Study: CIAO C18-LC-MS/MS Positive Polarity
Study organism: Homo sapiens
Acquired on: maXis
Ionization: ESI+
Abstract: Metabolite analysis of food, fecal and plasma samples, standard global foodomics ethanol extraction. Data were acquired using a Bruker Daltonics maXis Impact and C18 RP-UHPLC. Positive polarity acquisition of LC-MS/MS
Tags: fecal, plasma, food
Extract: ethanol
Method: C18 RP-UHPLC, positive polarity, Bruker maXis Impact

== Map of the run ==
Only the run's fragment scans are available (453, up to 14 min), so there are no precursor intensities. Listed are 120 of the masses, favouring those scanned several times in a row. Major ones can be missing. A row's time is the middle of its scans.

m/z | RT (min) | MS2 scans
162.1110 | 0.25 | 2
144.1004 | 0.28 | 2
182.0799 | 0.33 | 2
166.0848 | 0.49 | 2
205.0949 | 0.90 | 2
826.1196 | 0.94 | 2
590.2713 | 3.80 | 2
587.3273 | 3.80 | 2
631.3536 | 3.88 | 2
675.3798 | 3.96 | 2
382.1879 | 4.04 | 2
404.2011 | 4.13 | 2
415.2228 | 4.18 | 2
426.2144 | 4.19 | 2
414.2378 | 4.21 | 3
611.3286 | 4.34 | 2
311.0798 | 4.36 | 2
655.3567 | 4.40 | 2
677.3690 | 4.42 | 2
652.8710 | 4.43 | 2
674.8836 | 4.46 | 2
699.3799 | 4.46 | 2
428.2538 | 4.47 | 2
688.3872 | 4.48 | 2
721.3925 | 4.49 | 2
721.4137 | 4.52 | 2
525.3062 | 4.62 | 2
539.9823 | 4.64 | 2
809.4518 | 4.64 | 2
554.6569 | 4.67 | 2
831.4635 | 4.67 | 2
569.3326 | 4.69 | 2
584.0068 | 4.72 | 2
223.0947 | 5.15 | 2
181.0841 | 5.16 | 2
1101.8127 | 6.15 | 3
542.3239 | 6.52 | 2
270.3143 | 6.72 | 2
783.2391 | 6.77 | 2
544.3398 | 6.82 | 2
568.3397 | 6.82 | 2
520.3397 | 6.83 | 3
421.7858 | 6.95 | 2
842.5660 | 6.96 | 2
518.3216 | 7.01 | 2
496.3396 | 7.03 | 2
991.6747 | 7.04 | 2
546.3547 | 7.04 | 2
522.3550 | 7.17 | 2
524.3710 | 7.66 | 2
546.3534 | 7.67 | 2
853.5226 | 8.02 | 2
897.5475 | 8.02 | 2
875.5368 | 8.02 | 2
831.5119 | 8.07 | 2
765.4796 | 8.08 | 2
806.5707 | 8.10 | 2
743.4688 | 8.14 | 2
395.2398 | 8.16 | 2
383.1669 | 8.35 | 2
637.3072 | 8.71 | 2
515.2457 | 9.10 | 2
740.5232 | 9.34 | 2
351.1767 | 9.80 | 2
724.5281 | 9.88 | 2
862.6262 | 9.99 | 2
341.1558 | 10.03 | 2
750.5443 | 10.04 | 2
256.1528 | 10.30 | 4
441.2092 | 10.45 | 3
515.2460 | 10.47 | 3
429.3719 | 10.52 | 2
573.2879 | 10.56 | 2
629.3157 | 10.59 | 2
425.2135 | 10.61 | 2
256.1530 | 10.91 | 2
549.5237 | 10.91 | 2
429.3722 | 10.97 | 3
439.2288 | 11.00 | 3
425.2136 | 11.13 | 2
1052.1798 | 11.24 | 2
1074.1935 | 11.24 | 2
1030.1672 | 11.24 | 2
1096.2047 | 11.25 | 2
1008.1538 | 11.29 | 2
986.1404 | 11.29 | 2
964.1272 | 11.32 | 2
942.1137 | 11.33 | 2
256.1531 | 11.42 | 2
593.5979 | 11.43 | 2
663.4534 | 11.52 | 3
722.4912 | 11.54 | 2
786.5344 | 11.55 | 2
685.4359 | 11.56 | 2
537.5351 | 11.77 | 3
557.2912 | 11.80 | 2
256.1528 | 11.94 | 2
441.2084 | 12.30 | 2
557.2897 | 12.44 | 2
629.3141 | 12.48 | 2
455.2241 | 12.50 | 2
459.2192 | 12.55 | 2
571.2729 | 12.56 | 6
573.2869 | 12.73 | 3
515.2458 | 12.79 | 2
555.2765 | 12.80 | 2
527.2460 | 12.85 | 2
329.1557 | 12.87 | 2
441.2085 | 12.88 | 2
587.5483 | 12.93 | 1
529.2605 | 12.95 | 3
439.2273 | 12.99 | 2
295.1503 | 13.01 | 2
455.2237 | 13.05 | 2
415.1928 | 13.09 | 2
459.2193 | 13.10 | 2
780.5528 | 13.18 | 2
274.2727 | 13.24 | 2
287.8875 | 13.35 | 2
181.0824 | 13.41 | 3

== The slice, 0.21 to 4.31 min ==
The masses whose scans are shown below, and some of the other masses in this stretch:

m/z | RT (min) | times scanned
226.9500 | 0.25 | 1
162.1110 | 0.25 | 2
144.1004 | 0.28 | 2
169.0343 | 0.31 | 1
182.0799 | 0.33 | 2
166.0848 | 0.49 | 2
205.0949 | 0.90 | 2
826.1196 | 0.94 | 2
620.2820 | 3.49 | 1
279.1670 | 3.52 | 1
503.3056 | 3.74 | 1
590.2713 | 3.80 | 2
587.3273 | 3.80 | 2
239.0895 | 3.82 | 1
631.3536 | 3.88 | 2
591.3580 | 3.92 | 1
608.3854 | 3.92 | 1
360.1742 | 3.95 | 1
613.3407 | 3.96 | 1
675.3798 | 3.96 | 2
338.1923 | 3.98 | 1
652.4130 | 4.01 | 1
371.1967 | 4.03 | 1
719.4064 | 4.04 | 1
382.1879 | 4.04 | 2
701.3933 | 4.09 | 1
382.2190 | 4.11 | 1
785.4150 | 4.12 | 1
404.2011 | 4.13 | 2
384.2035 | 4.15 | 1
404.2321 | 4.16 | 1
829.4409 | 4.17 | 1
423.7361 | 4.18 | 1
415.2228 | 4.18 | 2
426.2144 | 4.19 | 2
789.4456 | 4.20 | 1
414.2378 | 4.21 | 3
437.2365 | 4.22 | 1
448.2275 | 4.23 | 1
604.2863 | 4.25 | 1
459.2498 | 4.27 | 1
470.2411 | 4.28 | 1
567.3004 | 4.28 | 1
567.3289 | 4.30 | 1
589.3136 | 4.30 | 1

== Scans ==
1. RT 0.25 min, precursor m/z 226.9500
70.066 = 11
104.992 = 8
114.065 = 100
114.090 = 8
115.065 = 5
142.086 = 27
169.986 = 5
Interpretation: No annotation.

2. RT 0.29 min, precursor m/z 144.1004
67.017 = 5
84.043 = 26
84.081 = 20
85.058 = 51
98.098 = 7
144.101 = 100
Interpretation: Fragments: 84.081 C5H10N+, 84.043 C4H6NO+, 67.017 C4H3O+. Composition C7H14NO2+; not identified further.

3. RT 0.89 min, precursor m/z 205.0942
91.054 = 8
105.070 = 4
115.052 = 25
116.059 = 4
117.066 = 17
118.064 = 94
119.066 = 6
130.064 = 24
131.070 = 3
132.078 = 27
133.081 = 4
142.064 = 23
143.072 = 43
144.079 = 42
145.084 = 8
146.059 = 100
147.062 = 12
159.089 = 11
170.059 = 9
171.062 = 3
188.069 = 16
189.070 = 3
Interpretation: Low-mass fragments fit 142.064 C10H8N+, 130.064 C9H8N+, 118.064 C8H8N+, 91.054 C7H7+.

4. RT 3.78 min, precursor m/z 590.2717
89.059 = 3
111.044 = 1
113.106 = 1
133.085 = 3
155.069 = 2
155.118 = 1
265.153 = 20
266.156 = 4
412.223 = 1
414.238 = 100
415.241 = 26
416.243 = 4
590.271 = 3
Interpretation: Losses from the precursor: C6H8O6 to 414.238. [M+H]+ of C29H39N3O10; a weak lead is Cc1cccc(C)c1NC(=O)CN1CCN(CC(O)COc2ccccc2OC2OC(C(=O)O)C(O)C(O)C2O)CC1 or something close to it. (p = 0.61)

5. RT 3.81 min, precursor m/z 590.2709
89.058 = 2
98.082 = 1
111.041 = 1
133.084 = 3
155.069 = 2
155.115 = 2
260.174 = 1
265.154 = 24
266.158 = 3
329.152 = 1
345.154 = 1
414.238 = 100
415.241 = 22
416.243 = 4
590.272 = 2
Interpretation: Losses from the precursor: C6H8O6 to 414.238. [M+H]+ of C29H39N3O10; a weak lead is Cc1cccc(C)c1NC(=O)CN1CCN(CC(O)COc2ccccc2OC2OC(C(=O)O)C(O)C(O)C2O)CC1 or something close to it. (p = 0.61)

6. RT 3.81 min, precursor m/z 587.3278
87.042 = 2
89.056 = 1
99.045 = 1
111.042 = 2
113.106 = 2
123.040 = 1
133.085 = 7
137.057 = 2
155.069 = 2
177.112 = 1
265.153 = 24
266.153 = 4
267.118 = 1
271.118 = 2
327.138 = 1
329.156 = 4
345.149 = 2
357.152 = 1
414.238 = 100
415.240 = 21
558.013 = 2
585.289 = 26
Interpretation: Tentative composition C26H51O14+. This scan alone may not settle the call. Much of the strong signal is not assigned to this ion.

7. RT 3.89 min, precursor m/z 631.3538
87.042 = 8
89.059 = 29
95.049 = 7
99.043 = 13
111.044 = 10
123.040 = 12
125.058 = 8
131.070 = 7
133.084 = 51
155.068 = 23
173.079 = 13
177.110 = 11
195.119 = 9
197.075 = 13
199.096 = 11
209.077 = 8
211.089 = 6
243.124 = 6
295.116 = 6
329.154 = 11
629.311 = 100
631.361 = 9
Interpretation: Assigned product ions: 177.110 C8H17O4+, 173.079 C8H13O4+, 155.068 C8H11O3+, 133.084 C6H13O3+, 99.043 C5H7O2+, 89.059 C4H9O2+. Tentative composition C28H55O15+. (p = 0.74)

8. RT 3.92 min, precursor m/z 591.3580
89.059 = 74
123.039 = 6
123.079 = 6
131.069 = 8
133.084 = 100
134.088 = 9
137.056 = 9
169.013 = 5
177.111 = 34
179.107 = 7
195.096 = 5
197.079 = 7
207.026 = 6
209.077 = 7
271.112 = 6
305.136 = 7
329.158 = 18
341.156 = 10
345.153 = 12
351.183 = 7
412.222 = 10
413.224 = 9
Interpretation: Fragments: 177.111 C8H17O4+, 133.084 C6H13O3+, 89.059 C4H9O2+. Likely HO-PEG13-OH, OCCOCCOCCOCCOCCOCCOCCOCCOCCOCCOCCOCCOCCO (C26H54O14, [M+H]+). (p = 0.80). Class: Organooxygen compounds.
Chance of each structure for C26H54O14 [M+H]+: HO-PEG13-OH, OCCOCCOCCOCCOCCOCCOCCOCCOCCOCCOCCOCCOCCO 0.80; something else 0.20

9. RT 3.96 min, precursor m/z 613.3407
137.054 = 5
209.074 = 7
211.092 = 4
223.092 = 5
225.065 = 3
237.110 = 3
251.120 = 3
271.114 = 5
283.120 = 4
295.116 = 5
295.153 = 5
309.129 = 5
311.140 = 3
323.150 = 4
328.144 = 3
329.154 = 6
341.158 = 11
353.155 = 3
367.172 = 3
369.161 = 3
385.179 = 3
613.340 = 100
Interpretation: Appears at about the same time as scan 8, and the two masses fit one molecule, C26H54O14, as [M+H]+ there and [M+Na]+ here. So this ion is probably C26H54NaO14+.

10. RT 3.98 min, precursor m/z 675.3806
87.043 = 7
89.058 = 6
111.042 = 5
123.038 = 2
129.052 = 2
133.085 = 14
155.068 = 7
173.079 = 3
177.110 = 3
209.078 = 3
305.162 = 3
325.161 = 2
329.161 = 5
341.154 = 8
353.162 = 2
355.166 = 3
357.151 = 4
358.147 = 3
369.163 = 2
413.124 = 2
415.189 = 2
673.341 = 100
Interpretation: Tentative composition C30H59O16+. This scan alone may not settle the call. Much of the strong signal is not assigned to this ion.

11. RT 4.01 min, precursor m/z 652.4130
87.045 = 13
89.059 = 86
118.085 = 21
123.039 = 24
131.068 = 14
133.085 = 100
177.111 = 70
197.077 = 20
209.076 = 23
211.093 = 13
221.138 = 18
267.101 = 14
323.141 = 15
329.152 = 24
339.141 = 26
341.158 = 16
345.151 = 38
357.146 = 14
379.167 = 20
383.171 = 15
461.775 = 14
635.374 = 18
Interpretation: Assigned product ions: 133.085 C6H13O3+, 89.059 C4H9O2+. Tentative composition C28H62NO15+. (p = 0.76) Class: Organooxygen compounds.

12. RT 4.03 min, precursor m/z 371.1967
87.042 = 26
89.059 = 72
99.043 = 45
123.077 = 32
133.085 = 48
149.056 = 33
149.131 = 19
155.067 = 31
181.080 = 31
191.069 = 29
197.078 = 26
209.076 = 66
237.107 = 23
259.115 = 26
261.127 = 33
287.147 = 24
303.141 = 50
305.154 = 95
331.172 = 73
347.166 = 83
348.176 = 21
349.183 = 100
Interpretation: Tentative composition C21H27N2O4+. Another ion of the same compound would help confirm this.

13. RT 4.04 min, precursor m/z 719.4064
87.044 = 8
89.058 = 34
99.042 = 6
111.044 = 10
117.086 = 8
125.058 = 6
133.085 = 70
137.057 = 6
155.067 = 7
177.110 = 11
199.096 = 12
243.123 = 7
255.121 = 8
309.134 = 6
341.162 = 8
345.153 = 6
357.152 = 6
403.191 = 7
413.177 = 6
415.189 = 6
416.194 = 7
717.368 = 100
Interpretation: Low-mass fragments fit 111.044 C6H7O2+, 89.058 C4H9O2+, 87.044 C4H7O2+.

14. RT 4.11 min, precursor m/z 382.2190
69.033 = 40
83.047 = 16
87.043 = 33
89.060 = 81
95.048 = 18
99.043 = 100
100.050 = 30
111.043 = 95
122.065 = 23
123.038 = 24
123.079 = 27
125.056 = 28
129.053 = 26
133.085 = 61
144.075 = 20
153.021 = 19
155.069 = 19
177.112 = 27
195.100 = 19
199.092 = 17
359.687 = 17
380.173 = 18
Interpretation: Low-mass fragments fit 89.060 C4H9O2+, 87.043 C4H7O2+.

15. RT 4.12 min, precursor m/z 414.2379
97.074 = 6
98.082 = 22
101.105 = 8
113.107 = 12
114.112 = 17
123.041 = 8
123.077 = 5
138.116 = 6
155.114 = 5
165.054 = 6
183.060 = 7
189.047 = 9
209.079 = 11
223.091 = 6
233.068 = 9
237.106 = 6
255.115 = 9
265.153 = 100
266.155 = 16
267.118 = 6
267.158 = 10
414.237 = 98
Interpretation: Fragments: 265.153 C14H21N2O3+, 165.054 C9H9O3+, 113.107 C6H13N2+. Likely Cc1cccc(C)c1NC(=O)CN1CCN(CC(O)COc2ccccc2O)CC1 or a close isomer (C23H31N3O4, [M+H]+). (p = 0.88) Class: Phenol ethers.

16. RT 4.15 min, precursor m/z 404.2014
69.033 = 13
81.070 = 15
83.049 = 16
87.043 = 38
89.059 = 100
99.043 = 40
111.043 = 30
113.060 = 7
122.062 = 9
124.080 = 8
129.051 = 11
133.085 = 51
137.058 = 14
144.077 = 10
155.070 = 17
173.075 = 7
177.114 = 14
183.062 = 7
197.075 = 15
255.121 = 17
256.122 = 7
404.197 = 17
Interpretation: Low-mass fragments fit 113.060 C6H9O2+, 89.059 C4H9O2+, 87.043 C4H7O2+, 81.070 C6H9+.

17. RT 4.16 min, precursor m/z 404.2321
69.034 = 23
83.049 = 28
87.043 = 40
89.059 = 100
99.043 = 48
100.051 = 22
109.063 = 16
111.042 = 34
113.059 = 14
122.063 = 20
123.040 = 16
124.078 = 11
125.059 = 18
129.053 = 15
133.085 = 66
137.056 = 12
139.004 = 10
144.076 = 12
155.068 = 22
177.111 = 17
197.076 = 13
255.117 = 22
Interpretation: Low-mass fragments fit 89.059 C4H9O2+, 87.043 C4H7O2+, 83.049 C5H7O+, 69.034 C4H5O+.

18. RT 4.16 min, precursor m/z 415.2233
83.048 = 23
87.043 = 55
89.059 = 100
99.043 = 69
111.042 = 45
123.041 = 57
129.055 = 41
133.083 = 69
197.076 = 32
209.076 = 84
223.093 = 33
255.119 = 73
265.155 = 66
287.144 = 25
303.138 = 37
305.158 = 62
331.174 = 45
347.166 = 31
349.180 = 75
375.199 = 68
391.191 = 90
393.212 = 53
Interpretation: Low-mass fragments fit 89.059 C4H9O2+, 87.043 C4H7O2+.

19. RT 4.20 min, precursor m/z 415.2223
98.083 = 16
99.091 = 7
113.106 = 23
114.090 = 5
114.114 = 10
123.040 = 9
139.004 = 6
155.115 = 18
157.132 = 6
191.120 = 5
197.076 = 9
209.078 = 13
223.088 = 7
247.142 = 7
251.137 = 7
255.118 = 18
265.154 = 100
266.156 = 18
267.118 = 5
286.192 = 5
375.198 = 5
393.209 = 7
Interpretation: Low-mass fragments fit 113.106 C6H13N2+, 99.091 C5H11N2+.

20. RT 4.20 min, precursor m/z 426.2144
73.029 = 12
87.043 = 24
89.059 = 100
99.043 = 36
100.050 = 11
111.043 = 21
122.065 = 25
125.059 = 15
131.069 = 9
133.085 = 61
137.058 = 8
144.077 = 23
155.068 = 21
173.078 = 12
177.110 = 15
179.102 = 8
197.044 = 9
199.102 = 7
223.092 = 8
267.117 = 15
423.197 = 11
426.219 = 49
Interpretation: Low-mass fragments fit 89.059 C4H9O2+, 87.043 C4H7O2+.

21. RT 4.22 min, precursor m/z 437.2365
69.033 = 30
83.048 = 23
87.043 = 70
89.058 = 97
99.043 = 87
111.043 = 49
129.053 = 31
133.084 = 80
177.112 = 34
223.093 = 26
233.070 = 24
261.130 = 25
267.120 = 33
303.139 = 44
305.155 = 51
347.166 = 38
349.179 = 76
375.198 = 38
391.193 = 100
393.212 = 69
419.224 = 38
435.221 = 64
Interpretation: Losses from the precursor: H2O to 419.224, C2H6O to 391.193. Low-mass fragments fit 89.058 C4H9O2+, 87.043 C4H7O2+.

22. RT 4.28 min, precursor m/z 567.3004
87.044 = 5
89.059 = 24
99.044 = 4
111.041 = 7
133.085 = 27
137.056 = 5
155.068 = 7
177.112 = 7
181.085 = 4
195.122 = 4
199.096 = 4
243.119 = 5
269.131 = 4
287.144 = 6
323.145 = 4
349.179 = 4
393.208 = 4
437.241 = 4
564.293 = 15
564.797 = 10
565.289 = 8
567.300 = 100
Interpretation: Low-mass fragments fit 89.059 C4H9O2+, 87.044 C4H7O2+.

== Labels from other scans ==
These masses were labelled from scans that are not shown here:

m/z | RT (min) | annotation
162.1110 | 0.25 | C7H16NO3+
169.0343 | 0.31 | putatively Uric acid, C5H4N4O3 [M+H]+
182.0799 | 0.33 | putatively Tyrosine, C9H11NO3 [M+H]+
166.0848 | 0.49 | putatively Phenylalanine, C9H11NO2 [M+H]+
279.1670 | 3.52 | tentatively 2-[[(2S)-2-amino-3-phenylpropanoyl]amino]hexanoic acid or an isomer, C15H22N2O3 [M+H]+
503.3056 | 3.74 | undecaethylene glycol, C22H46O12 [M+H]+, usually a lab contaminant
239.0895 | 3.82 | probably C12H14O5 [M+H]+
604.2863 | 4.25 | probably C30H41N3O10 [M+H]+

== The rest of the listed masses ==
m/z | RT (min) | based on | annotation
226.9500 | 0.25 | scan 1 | no label
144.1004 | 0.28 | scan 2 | probably C7H14NO2+
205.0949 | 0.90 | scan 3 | no label
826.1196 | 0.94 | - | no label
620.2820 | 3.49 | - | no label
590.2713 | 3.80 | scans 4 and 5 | tentatively Cc1cccc(C)c1NC(=O)CN1CCN(CC(O)COc2ccccc2OC2OC(C(=O)O)C(O)C(O)C2O)CC1 or an isomer, C29H39N3O10 [M+H]+
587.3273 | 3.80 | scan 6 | tentatively C26H51O14+ (the spectrum may be mixed)
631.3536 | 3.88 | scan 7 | tentatively C28H55O15+
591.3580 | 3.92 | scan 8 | likely HO-PEG13-OH, C26H54O14 [M+H]+, usually a lab contaminant
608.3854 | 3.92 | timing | probably [M+NH4]+ of the molecule that gives 591.3580 (likely HO-PEG13-OH), usually a lab contaminant
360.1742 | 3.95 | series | likely an ethoxylated polymer, one of a series with steps of C2H4O
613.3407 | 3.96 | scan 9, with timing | probably [M+Na]+ of the molecule that gives 591.3580 (likely HO-PEG13-OH), usually a lab contaminant
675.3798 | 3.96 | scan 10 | tentatively C30H59O16+ (the spectrum may be mixed)
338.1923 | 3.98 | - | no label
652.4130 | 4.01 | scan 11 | tentatively C28H62NO15+
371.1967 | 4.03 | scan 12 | tentatively C21H27N2O4+
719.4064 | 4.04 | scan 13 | no label
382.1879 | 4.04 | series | likely an ethoxylated polymer, one of a series with steps of C2H4O
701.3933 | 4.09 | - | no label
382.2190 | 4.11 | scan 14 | no label
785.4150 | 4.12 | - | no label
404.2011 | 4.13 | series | likely an ethoxylated polymer, one of a series with steps of C2H4O
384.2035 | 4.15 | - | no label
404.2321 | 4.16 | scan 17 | no label
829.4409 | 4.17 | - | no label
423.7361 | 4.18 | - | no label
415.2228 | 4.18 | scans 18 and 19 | no label
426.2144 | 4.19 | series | likely an ethoxylated polymer, one of a series with steps of C2H4O
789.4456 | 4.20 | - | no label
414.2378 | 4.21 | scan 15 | likely Cc1cccc(C)c1NC(=O)CN1CCN(CC(O)COc2ccccc2O)CC1 or an isomer, C23H31N3O4 [M+H]+
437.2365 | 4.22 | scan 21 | no label
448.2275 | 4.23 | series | likely an ethoxylated polymer, one of a series with steps of C2H4O
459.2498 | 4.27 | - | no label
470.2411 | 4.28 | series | likely an ethoxylated polymer, one of a series with steps of C2H4O
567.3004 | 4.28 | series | likely an ethoxylated polymer, one of a series with steps of C2H4O
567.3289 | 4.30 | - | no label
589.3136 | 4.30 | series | likely an ethoxylated polymer, one of a series with steps of C2H4O

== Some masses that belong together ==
- At 3.92 min, 3 masses probably come from one molecule, likely HO-PEG13-OH (C26H54O14), usually a lab contaminant: 591.3580 [M+H]+, 613.3407 [M+Na]+ and 608.3854 [M+NH4]+.